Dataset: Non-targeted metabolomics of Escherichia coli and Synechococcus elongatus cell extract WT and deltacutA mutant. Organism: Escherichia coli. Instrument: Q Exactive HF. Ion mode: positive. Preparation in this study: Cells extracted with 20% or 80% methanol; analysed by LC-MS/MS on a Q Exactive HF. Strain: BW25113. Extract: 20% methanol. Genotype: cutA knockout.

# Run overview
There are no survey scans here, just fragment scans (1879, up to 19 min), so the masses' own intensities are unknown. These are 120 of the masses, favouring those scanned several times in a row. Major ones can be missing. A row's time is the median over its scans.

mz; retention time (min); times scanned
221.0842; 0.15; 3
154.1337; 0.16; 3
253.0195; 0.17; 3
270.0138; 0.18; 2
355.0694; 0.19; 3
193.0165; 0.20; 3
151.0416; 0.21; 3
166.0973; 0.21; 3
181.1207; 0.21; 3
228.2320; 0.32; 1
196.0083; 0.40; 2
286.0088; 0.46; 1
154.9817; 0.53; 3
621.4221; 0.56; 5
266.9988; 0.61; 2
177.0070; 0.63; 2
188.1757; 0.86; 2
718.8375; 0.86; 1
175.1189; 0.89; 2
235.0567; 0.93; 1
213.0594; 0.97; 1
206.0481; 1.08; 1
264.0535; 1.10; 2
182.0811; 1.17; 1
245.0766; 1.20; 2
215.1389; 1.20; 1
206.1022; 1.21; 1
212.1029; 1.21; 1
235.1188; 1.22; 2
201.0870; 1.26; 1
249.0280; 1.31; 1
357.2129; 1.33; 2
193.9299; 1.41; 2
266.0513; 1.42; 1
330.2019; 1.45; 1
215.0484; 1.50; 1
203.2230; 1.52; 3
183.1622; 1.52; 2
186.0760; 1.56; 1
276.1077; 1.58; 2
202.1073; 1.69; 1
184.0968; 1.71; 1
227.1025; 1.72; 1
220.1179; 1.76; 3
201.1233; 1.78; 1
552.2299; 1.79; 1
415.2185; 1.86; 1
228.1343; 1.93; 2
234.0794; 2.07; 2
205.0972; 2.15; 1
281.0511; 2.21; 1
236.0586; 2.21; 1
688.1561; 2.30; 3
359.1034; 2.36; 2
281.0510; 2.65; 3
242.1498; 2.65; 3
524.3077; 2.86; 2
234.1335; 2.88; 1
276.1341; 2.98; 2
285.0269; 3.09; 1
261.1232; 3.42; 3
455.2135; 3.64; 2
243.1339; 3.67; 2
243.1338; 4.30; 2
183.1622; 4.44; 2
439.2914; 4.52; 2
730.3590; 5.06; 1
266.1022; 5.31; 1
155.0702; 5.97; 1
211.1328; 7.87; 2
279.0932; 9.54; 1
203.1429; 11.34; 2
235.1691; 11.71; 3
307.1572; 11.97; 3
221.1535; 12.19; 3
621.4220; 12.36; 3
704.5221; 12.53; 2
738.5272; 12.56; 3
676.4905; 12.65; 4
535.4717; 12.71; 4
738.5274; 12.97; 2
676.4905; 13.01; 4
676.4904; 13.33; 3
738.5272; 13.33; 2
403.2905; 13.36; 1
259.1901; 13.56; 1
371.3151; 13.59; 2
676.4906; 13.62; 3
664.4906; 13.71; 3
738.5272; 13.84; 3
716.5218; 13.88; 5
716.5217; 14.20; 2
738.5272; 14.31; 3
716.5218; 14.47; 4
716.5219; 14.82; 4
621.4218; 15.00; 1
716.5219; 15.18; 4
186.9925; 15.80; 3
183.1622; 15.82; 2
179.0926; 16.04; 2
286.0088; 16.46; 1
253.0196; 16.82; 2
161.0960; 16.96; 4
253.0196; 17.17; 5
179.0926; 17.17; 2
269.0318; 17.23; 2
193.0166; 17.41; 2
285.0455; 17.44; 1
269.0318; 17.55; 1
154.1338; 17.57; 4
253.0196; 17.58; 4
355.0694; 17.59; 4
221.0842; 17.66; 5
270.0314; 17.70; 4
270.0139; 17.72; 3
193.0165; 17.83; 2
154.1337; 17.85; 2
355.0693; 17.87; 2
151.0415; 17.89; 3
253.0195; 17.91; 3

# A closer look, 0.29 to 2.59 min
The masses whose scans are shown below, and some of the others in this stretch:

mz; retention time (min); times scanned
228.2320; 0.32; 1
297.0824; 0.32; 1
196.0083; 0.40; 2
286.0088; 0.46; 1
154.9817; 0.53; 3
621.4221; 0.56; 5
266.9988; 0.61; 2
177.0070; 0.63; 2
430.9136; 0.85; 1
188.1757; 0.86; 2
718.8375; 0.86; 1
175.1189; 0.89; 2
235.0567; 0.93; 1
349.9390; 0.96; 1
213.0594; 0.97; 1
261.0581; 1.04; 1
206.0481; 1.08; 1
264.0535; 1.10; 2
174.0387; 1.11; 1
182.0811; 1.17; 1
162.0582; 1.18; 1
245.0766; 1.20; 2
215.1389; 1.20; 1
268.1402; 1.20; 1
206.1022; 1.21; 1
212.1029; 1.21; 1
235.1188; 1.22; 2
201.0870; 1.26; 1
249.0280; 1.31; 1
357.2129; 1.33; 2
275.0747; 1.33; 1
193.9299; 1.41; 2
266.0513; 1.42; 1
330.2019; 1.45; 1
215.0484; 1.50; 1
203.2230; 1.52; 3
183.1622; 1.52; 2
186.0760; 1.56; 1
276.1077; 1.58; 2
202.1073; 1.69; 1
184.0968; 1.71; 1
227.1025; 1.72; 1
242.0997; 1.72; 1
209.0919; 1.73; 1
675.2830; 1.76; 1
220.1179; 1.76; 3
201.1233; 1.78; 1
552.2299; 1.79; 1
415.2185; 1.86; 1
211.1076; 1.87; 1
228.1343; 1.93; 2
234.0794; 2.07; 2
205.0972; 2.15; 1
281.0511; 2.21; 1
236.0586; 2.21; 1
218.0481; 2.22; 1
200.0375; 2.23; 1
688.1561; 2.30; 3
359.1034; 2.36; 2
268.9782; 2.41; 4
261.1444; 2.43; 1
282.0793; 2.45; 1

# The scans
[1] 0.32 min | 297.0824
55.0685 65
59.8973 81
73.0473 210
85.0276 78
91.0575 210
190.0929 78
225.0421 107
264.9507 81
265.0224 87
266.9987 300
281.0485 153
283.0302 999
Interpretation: Reads as iron adduct ion (FeC10H25O4S+).

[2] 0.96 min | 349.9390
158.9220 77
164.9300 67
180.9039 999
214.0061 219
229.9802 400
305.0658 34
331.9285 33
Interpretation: Likely inorganic or metal-containing ion.

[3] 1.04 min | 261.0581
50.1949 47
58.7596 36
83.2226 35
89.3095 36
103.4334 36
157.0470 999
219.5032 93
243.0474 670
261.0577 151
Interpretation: Ion formula C8H14NaO8+; adduct and structure open.
Peak assignments: 157.0470 C5H10NaO4+; 243.0474 C8H12NaO7+ (H2O lost); 261.0577 precursor

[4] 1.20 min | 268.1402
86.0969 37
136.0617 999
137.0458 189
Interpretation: Tentative formulas, best first: C11H18N5O3+, score 0.85. If right, neutral C11H17N5O3, [M+H]+. If C11H18N5O3+: assigned product ions: 137.0458 C5H5N4O+, 136.0617 C5H6N5+.

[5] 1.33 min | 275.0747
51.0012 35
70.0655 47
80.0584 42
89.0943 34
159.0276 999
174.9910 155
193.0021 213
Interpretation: [M+Na]+ of C10H12N4O4; best candidate, uncertain: Deoxyinosine, O=c1[nH]cnc2c1ncn2C1CC(O)C(CO)O1.
Peak assignments: 70.0655 C4H8N+; 159.0276 C5H4N4NaO+
Possible structures for C10H12N4O4 [M+Na]+ (probability): Deoxyinosine, O=c1[nH]cnc2c1ncn2C1CC(O)C(CO)O1 (0.59); not listed (0.41)

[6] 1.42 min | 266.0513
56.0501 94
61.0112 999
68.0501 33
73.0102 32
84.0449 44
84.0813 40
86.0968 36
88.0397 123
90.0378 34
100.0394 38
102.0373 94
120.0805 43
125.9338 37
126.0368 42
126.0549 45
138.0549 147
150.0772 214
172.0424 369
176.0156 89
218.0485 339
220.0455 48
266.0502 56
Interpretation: Best ion formula, uncertain: C9H16NO4S2+.
Peak assignments: 56.0501 C3H6N+; 61.0112 C2H5S+; 84.0449 C4H6NO+; 84.0813 C5H10N+; 88.0397 C3H6NO2+; 102.0373 C4H8NS+; 120.0805 C8H10N+; 126.0368 C6H8NS+; 126.0549 C6H8NO2+; 138.0549 C7H8NO2+; 150.0772 C5H12NO4+; 172.0424 C7H10NO2S+ (C2H6O2S lost); 218.0485 C8H12NO4S+ (CH4S lost); 220.0455 C8H14NO2S2+ (CH2O2 lost); 266.0502 precursor
Possible structures for C9H15NO4S2 [M+H]+ (probability): CSCCC(NC1C=CS(=O)(=O)C1)C(=O)O (0.10); not listed (0.90)

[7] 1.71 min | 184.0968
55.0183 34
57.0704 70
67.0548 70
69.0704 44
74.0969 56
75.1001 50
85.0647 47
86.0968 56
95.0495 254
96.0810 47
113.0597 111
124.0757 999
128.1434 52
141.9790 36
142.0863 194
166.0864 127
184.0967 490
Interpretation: Ion formula C9H14NO3+; adduct and structure open.
Peak assignments: 57.0704 C4H9+; 67.0548 C5H7+; 69.0704 C5H9+; 85.0647 C5H9O+ (C4H5NO2 lost); 86.0968 C5H12N+ (C4H2O3 lost); 95.0495 C6H7O+ (C3H7NO2 lost); 96.0810 C6H10N+ (C3H4O3 lost); 113.0597 C6H9O2+ (C3H5NO lost); 124.0757 C7H10NO+ (C2H4O2 lost); 142.0863 C7H12NO2+ (C2H2O lost); 166.0864 C9H12NO2+ (H2O lost); 184.0967 precursor

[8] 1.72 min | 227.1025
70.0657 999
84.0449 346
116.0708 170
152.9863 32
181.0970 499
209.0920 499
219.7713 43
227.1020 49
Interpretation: [M+H]+, C10H14N2O4, O=C1CCC(C(=O)N2CCCC2C(=O)O)N1, PyroGlu-Pro [level 2] Isomers are not excluded.
Peak assignments: 70.0657 C4H8N+ pyrrolinium (proline/pyrrolidine immonium); 84.0449 C4H6NO+ (piece *C1CCC(=O)N1); 116.0708 C5H10NO2+; 181.0970 C9H13N2O2+ (CH2O2 lost); 209.0920 C10H13N2O3+ (H2O lost); 227.1020 precursor

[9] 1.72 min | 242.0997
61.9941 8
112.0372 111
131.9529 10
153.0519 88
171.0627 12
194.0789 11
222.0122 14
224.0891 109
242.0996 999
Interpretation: Neutral formula C9H17NO5 ([M+Na]+); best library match pantothenic acid, SMILES CC(C)(CO)C(O)C(=O)NCCC(=O)O.
Peak assignments: 112.0372 C3H7NNaO2+; 153.0519 C6H10NaO3+ (C3H7NO2 lost); 171.0627 C6H12NaO4+ (C3H5NO lost); 194.0789 C8H13NNaO3+ (CH4O2 lost); 224.0891 C9H15NNaO4+ (H2O lost); 242.0996 precursor

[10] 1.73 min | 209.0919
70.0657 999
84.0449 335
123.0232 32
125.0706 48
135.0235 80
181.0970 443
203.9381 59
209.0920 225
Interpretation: Comes out with scan 8, and together they fit one molecule, C10H14N2O4, as [M+H]+ there and [M+H-H2O]+ here. The ion is then C10H13N2O3+.
Peak assignments: 70.0657 C4H8N+; 84.0449 C4H6NO+; 125.0706 C6H9N2O+ (C4H4O2 lost); 181.0970 C9H13N2O2+ (CO lost); 209.0920 precursor
Possible structures (probability): 1,7-diazatricyclo[7.3.0.03,7]dodecane-2,6,8-trione, O=C1C2CCC(=O)N2C(=O)C2CCCN12 as [M+H]+ (0.21); Cyclo(Pro-Glu), O=C(O)CCC1NC(=O)C2CCCN2C1=O as [M+H-H2O]+ (0.10); PyroGlu-Pro, O=C1CCC(C(=O)N2CCCC2C(=O)O)N1 as [M+H-H2O]+ (0.06); not listed (0.63)

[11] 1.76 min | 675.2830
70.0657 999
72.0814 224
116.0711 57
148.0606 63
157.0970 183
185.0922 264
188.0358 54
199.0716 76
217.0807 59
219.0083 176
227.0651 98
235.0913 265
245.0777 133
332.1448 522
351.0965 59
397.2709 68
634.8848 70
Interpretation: Likely formula C27H42N6O14 ([M+H]+, ion C27H43N6O14+).
Peak assignments: 70.0657 C4H8N+; 72.0814 C4H10N+; 116.0711 C5H10NO2+; 148.0606 C5H10NO4+; 157.0970 C7H13N2O2+; 185.0922 C8H13N2O3+; 199.0716 C8H11N2O4+; 332.1448 C13H22N3O7+
Possible structures for C27H42N6O14 [M+H]+ (probability): CC(C)C(NC(=O)C(CC(=O)O)NC(=O)C(N)CCC(=O)O)C(=O)N1CCCC1C(=O)NC(CO)C(=O)NC(CCC(=O)O)C(=O)O (in silico) (0.10); not listed (0.90)

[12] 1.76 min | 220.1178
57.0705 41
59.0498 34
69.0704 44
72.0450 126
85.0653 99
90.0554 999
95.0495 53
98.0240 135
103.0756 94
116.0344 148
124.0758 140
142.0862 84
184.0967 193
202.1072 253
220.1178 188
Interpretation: Comes out with scan 9, and the two masses fit one molecule, C9H17NO5, as [M+Na]+ there and [M+H]+ here. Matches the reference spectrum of pantothenic acid. Formula C9H17NO5, ion [M+H]+, structure CC(C)(CO)C(O)C(=O)NCCC(=O)O.
Peak assignments: 57.0705 C4H9+; 59.0498 C3H7O+; 69.0704 C5H9+; 72.0450 C3H6NO+; 85.0653 C5H9O+; 90.0554 C3H8NO2+; 95.0495 C6H7O+; 98.0240 C4H4NO2+; 103.0756 C5H11O2+ (piece *C(O)C(C)(C)CO); 116.0344 C4H6NO3+ (piece *C(=O)NCCC(=O)O); 124.0758 C7H10NO+; 142.0862 C7H12NO2+ (C2H6O3 lost); 184.0967 C9H14NO3+ (2 H2O lost); 202.1072 C9H16NO4+ (H2O lost); 220.1178 precursor

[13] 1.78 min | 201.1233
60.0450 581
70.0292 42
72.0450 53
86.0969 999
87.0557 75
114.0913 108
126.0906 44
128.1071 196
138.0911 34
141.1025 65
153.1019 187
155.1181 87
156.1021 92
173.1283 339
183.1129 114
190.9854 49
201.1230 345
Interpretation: Likely formula C9H16N2O3 ([M+H]+, ion C9H17N2O3+).
Peak assignments: 60.0450 C2H6NO+; 70.0292 C3H4NO+; 72.0450 C3H6NO+; 86.0969 C5H12N+; 87.0557 C3H7N2O+; 114.0913 C6H12NO+ (C3H5NO2 lost); 126.0906 C7H12NO+ (C2H5NO2 lost); 128.1071 C7H14NO+ (C2H3NO2 lost); 141.1025 C7H13N2O+ (C2H4O2 lost); 153.1019 C8H13N2O+ (CH4O2 lost); 155.1181 C8H15N2O+ (CH2O2 lost); 156.1021 C8H14NO2+ (CH3NO lost); 173.1283 C8H17N2O2+ (CO lost); 183.1129 C9H15N2O2+ (H2O lost); 201.1230 precursor

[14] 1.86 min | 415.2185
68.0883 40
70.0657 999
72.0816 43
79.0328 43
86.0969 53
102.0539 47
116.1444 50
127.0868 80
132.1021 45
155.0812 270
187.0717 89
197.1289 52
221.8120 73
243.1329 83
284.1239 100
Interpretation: Likely formula C18H30N4O7 ([M+H]+, ion C18H31N4O7+). Likely class: Polypeptides.
Peak assignments: 70.0657 C4H8N+; 72.0816 C4H10N+; 86.0969 C5H12N+; 116.1444 C7H18N+; 127.0868 C6H11N2O+; 132.1021 C6H14NO2+; 155.0812 C7H11N2O2+; 187.0717 C7H11N2O4+; 197.1289 C10H17N2O2+; 284.1239 C12H18N3O5+
Possible structures for C18H30N4O7 [M+H]+ (probability): CC(C)CC(NC(=O)C(CCC(=O)O)NC(=O)CNC(=O)C1CCCN1)C(=O)O (in silico) (0.11); CCC(C)C(NC(=O)C(CCC(=O)O)NC(=O)CNC(=O)C1CCCN1)C(=O)O (in silico) (0.08); not listed (0.81)

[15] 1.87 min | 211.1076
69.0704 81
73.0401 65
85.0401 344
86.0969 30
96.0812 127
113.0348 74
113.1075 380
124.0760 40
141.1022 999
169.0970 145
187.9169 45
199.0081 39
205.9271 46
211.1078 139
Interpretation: Ion formula C10H15N2O3+; adduct and structure open.
Peak assignments: 69.0704 C5H9+; 73.0401 C2H5N2O+; 85.0401 C3H5N2O+; 96.0812 C6H10N+; 113.0348 C4H5N2O2+ (C6H10O lost); 113.1075 C6H13N2+ (C4H2O3 lost); 124.0760 C7H10NO+ (C3H5NO2 lost); 141.1022 C7H13N2O+ (C3H2O2 lost); 169.0970 C8H13N2O2+ (C2H2O lost); 211.1078 precursor

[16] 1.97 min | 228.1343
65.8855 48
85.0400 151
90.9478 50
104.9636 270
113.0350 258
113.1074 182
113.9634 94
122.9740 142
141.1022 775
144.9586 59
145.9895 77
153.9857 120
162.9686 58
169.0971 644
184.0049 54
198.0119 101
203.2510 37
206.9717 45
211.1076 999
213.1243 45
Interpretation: Likely formula C10H17N3O3 ([M+H]+, ion C10H18N3O3+).
Peak assignments: 85.0400 C3H5N2O+; 113.0350 C4H5N2O2+; 113.1074 C6H13N2+; 141.1022 C7H13N2O+ (C3H5NO2 lost); 169.0971 C8H13N2O2+ (C2H5NO lost); 211.1076 C10H15N2O3+ (NH3 lost)
Possible structures for C10H17N3O3 [M+H]+ (probability): Cordycedipeptide A, CCC(C)C1NC(=O)C(CC(N)=O)NC1=O (0.39); CC(C)CC1NC(=O)C(CC(N)=O)NC1=O (0.20); not listed (0.41)

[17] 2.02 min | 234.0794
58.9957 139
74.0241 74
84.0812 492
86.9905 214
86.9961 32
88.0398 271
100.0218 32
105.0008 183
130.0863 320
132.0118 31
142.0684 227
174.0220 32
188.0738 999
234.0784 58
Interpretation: Likely formula C9H15NO4S ([M+H]+, ion C9H16NO4S+). Likely class: Carboxylic acids and derivatives.
Peak assignments: 58.9957 C2H3S+; 74.0241 C2H4NO2+; 84.0812 C5H10N+; 86.9905 C3H3OS+; 88.0398 C3H6NO2+; 105.0008 C3H5O2S+; 130.0863 C6H12NO2+; 142.0684 C7H12NS+ (C2H4O4 lost); 188.0738 C8H14NO2S+ (CH2O2 lost); 234.0784 precursor
Possible structures for C9H15NO4S [M+H]+ (probability): CC(C)CC1(C(=O)O)NC(C(=O)O)CS1 (in silico) (0.16); not listed (0.84)

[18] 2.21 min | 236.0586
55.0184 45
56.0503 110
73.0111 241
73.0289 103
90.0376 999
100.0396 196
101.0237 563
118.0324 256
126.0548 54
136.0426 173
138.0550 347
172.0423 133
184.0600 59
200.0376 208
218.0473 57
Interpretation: [M+H]+ of C8H13NO5S; best candidate, uncertain: 2-(3-carboxypropanoylamino)-4-sulfanylbutanoic acid, O=C(O)CCC(=O)NC(CCS)C(=O)O.
Peak assignments: 55.0184 C3H3O+; 56.0503 C3H6N+; 73.0111 C3H5S+; 73.0289 C3H5O2+; 90.0376 C3H8NS+; 100.0396 C4H6NO2+; 101.0237 C4H5O3+; 118.0324 C4H8NOS+; 126.0548 C6H8NO2+; 136.0426 C4H10NO2S+; 138.0550 C7H8NO2+; 172.0423 C7H10NO2S+ (CH2O2 + H2O lost); 184.0600 C8H10NO4+; 200.0376 C8H10NO3S+ (2 H2O lost)
Possible structures for C8H13NO5S [M+H]+ (probability): 2-(3-carboxypropanoylamino)-4-sulfanylbutanoic acid, O=C(O)CCC(=O)NC(CCS)C(=O)O (0.57); not listed (0.43)

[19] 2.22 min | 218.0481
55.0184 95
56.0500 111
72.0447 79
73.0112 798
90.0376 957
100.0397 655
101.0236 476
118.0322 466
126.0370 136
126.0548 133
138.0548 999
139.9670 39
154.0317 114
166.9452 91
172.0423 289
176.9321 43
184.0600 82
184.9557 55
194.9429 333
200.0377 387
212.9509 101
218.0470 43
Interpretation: Comes out with scan 18, and the two masses fit one molecule, C8H13NO5S, as [M+H]+ there and [M+H-H2O]+ here. That would make the ion C8H12NO4S+.
Peak assignments: 55.0184 C3H3O+; 56.0500 C3H6N+; 72.0447 C3H6NO+; 73.0112 C3H5S+; 90.0376 C3H8NS+; 100.0397 C4H6NO2+; 101.0236 C4H5O3+; 118.0322 C4H8NOS+; 126.0370 C6H8NS+ (C2H4O4 lost); 126.0548 C6H8NO2+ (C2H4O2S lost); 138.0548 C7H8NO2+ (CH4O2S lost); 154.0317 C7H8NOS+ (CH2O2 + H2O lost); 172.0423 C7H10NO2S+ (CH2O2 lost); 184.0600 C8H10NO4+ (H2S lost); 200.0377 C8H10NO3S+ (H2O lost); 218.0470 precursor

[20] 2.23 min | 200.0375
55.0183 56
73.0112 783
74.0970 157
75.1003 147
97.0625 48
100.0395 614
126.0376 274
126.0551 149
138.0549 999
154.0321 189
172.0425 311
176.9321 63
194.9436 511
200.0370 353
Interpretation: Elutes with scan 18, and the two masses fit one molecule, C8H13NO5S, as [M+H]+ there and [M+H-2H2O]+ here. That would make the ion C8H10NO3S+.
Peak assignments: 55.0183 C3H3O+; 73.0112 C3H5S+; 100.0395 C4H6NO2+ (C4H4OS lost); 126.0376 C6H8NS+ (C2H2O3 lost); 126.0551 C6H8NO2+ (C2H2OS lost); 138.0549 C7H8NO2+ (CH2OS lost); 154.0321 C7H8NOS+ (CH2O2 lost); 172.0425 C7H10NO2S+ (CO lost); 200.0370 precursor

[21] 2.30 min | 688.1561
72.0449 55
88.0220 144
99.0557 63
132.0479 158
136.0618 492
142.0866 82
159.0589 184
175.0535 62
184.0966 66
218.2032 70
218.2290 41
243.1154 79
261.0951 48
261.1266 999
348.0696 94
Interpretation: [M+H]+ of C21H35N7O13P2S: 3'-Dephosphocoenzyme A, CC(C)(COP(=O)(O)OP(=O)(O)OCC1OC(n2cnc3c(N)ncnc32)C(O)C1O)C(O)C(=O)NCCC(=O)NCCS.
Peak assignments: 72.0449 C3H6NO+; 88.0220 C3H6NS+; 99.0557 C4H7N2O+; 132.0479 C5H10NOS+ (piece *CCC(=O)NCCS); 136.0618 C5H6N5+ protonated adenine; 142.0866 C7H12NO2+; 159.0589 C6H11N2OS+
Possible structures for C21H35N7O13P2S [M+H]+ (probability): 3'-Dephosphocoenzyme A, CC(C)(COP(=O)(O)OP(=O)(O)OCC1OC(n2cnc3c(N)ncnc32)C(O)C1O)C(O)C(=O)NCCC(=O)NCCS (0.97); not listed (0.03)

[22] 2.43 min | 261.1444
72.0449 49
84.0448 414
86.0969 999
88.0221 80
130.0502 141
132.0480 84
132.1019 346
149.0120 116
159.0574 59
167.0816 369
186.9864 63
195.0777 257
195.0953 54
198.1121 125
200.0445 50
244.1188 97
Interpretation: Likely formula C11H20N2O5 ([M+H]+, ion C11H21N2O5+).
Peak assignments: 72.0449 C3H6NO+; 84.0448 C4H6NO+; 86.0969 C5H12N+; 130.0502 C5H8NO3+; 132.1019 C6H14NO2+; 167.0816 C8H11N2O2+; 198.1121 C10H16NO3+ (CH5NO2 lost); 244.1188 C11H18NO5+ (NH3 lost)
Possible structures for C11H20N2O5 [M+H]+ (probability): gamma-Glutamylleucine, CC(C)CC(NC(=O)CCC(N)C(=O)O)C(=O)O (0.19); gamma-Glu-Ile, CCC(C)C(NC(=O)CCC(N)C(=O)O)C(=O)O (0.11); Glu-Leu, CC(C)CC(NC(=O)C(N)CCC(=O)O)C(=O)O (0.09); not listed (0.61)

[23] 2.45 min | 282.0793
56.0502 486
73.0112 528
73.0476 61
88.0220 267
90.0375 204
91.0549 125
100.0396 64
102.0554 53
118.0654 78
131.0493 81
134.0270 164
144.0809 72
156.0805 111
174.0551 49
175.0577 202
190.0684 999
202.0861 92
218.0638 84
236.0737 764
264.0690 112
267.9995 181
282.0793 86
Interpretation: Ion formula C13H16NO4S+; adduct and structure open.
Peak assignments: 56.0502 C3H6N+; 73.0112 C3H5S+; 88.0220 C3H6NS+; 90.0375 C3H8NS+; 91.0549 C7H7+; 100.0396 C4H6NO2+; 102.0554 C4H8NO2+; 118.0654 C8H8N+; 131.0493 C9H7O+; 134.0270 C4H8NO2S+; 144.0809 C10H10N+; 156.0805 C11H10N+; 174.0551 C10H8NO2+; 175.0577 C11H11S+; 190.0684 C11H12NS+ (C2H4O4 lost); 202.0861 C12H12NO2+ (CH4O2S lost); 218.0638 C12H12NOS+ (CH2O2 + H2O lost); 236.0737 C12H14NO2S+ (CH2O2 lost); 264.0690 C13H14NO3S+ (H2O lost); 282.0793 precursor

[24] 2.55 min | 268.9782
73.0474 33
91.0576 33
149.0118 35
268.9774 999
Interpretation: Likely siloxane background ion. A better scan would help confirm this.

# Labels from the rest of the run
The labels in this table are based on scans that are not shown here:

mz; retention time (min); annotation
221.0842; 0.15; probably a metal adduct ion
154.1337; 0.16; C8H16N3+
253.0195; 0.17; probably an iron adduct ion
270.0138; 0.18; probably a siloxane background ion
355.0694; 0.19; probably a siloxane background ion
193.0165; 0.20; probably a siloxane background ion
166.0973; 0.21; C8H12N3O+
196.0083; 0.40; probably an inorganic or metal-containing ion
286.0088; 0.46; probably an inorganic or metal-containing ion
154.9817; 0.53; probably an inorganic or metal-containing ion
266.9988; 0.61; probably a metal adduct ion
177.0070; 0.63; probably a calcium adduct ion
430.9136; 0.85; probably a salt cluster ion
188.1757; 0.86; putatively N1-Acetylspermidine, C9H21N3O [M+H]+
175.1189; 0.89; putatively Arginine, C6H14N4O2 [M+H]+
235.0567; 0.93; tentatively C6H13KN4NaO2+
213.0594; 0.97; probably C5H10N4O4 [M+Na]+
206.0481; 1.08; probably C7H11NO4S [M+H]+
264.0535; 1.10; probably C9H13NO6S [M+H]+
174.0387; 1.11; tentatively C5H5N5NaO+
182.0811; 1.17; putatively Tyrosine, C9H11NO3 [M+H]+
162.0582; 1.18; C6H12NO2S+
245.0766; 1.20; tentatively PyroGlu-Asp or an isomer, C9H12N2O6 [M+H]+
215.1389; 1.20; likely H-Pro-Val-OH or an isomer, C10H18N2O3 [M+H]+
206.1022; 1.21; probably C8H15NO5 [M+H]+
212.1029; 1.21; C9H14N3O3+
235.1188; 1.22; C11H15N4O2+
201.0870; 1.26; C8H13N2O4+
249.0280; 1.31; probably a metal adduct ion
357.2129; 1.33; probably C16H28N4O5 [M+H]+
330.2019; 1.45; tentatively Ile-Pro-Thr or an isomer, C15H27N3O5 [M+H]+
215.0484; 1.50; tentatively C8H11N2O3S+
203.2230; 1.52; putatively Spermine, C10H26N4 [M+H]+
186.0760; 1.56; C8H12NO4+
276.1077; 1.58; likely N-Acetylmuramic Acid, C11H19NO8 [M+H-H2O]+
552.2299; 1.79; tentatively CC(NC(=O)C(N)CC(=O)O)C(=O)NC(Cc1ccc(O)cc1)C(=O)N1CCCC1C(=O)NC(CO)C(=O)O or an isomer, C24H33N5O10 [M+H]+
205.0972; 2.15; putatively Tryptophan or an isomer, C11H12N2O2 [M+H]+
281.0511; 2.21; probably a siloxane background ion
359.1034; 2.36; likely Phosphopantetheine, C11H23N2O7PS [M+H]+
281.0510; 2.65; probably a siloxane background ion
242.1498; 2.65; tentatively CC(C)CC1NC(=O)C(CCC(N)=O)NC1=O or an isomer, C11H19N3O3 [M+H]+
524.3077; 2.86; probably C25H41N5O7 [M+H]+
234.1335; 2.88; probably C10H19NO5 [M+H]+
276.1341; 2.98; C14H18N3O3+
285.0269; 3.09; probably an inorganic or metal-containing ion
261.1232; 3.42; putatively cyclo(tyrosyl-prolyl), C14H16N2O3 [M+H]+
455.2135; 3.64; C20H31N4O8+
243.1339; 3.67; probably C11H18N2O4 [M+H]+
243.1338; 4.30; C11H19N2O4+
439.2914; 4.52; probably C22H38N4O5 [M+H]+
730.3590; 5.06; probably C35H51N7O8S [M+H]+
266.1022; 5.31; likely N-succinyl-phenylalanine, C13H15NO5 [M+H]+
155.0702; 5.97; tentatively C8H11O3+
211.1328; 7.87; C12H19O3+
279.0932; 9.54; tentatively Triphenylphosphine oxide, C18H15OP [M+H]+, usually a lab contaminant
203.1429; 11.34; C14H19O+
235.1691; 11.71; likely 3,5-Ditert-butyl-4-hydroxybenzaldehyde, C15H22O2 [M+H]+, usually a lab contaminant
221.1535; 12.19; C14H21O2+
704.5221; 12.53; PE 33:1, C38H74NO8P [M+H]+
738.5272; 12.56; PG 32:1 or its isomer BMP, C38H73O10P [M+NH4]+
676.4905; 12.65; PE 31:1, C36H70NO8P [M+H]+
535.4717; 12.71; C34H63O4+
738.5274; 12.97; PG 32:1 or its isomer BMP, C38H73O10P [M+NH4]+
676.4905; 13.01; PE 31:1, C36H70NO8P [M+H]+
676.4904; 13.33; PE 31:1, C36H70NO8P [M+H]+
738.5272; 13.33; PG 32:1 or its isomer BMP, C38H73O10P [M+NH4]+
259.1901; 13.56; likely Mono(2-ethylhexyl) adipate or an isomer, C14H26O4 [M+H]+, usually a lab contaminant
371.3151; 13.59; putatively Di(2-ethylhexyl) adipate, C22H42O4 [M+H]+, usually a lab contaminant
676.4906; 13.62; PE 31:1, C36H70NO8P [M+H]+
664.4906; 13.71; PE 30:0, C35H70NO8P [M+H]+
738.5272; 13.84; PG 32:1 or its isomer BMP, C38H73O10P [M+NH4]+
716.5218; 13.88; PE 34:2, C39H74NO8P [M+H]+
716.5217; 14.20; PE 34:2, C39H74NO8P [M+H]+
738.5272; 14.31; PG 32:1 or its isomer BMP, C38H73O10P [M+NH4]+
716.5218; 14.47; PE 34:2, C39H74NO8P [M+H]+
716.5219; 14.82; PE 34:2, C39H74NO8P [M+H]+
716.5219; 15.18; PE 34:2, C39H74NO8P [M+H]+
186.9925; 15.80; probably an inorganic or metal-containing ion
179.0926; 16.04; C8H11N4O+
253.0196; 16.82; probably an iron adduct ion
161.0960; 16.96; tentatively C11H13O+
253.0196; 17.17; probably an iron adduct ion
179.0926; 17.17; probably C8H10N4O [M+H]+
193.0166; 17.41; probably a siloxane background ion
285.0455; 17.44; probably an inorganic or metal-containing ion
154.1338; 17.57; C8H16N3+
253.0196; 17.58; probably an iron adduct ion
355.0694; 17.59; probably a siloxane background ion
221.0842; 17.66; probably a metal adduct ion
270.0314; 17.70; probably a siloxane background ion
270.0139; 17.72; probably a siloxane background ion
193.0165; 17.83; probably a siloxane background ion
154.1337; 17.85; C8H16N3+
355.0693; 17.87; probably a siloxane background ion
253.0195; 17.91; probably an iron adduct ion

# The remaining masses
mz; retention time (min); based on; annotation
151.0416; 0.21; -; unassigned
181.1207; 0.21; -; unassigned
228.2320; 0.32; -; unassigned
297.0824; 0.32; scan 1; probably an iron adduct ion
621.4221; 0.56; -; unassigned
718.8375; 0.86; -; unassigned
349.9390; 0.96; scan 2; probably an inorganic or metal-containing ion
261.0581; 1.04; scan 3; C8H14NaO8+
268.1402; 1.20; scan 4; unassigned
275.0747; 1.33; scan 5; tentatively Deoxyinosine, C10H12N4O4 [M+Na]+
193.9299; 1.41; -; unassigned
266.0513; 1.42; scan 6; tentatively C9H16NO4S2+
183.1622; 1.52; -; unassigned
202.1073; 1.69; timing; probably [M+H-H2O]+ of the molecule that gives 220.1179 (putatively pantothenic acid)
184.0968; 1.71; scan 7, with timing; probably [M+H-2H2O]+ of the molecule that gives 220.1179 (putatively pantothenic acid)
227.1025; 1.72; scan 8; putatively PyroGlu-Pro, C10H14N2O4 [M+H]+
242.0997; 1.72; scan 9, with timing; probably [M+Na]+ of the molecule that gives 220.1179 (putatively pantothenic acid)
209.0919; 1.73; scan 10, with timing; probably [M+H-H2O]+ of the molecule that gives 227.1025 (putatively PyroGlu-Pro)
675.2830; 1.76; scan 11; probably C27H42N6O14 [M+H]+
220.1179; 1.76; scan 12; putatively pantothenic acid, C9H17NO5 [M+H]+
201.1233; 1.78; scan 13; probably C9H16N2O3 [M+H]+
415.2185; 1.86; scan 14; probably C18H30N4O7 [M+H]+
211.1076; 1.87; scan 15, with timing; probably [M+H-NH3]+ of the molecule that gives 228.1343 (C10H17N3O3)
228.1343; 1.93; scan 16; probably C10H17N3O3 [M+H]+
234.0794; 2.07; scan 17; probably C9H15NO4S [M+H]+
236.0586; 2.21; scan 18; tentatively 2-(3-carboxypropanoylamino)-4-sulfanylbutanoic acid, C8H13NO5S [M+H]+
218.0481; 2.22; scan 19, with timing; probably [M+H-H2O]+ of the molecule that gives 236.0586 (C8H13NO5S)
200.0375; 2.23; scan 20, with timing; probably [M+H-2H2O]+ of the molecule that gives 236.0586 (C8H13NO5S)
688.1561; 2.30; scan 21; 3'-Dephosphocoenzyme A, C21H35N7O13P2S [M+H]+
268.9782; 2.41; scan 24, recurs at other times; probably a siloxane background ion (perhaps background, or a peak's tail)
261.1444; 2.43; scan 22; probably C11H20N2O5 [M+H]+
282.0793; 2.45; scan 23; C13H16NO4S+
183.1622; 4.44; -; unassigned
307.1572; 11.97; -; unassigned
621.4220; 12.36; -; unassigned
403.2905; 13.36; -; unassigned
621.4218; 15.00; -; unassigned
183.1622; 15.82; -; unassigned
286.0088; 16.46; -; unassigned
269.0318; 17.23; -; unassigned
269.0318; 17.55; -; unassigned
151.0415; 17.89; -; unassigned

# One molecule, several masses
- At 1.72 min, 2 masses probably come from one molecule, putatively PyroGlu-Pro (C10H14N2O4): 227.1025 [M+H]+ and 209.0919 [M+H-H2O]+.
- At 1.76 min, 4 masses probably come from one molecule, putatively pantothenic acid (C9H17NO5): 220.1179 [M+H]+, 242.0997 [M+Na]+, 202.1073 [M+H-H2O]+ and 184.0968 [M+H-2H2O]+.
- At 1.93 min, 2 masses probably come from one molecule, C10H17N3O3: 228.1343 [M+H]+ and 211.1076 [M+H-NH3]+.
- At 2.21 min, 3 masses probably come from one molecule, tentatively 2-(3-carboxypropanoylamino)-4-sulfanylbutanoic acid (C8H13NO5S): 236.0586 [M+H]+, 218.0481 [M+H-H2O]+ and 200.0375 [M+H-2H2O]+.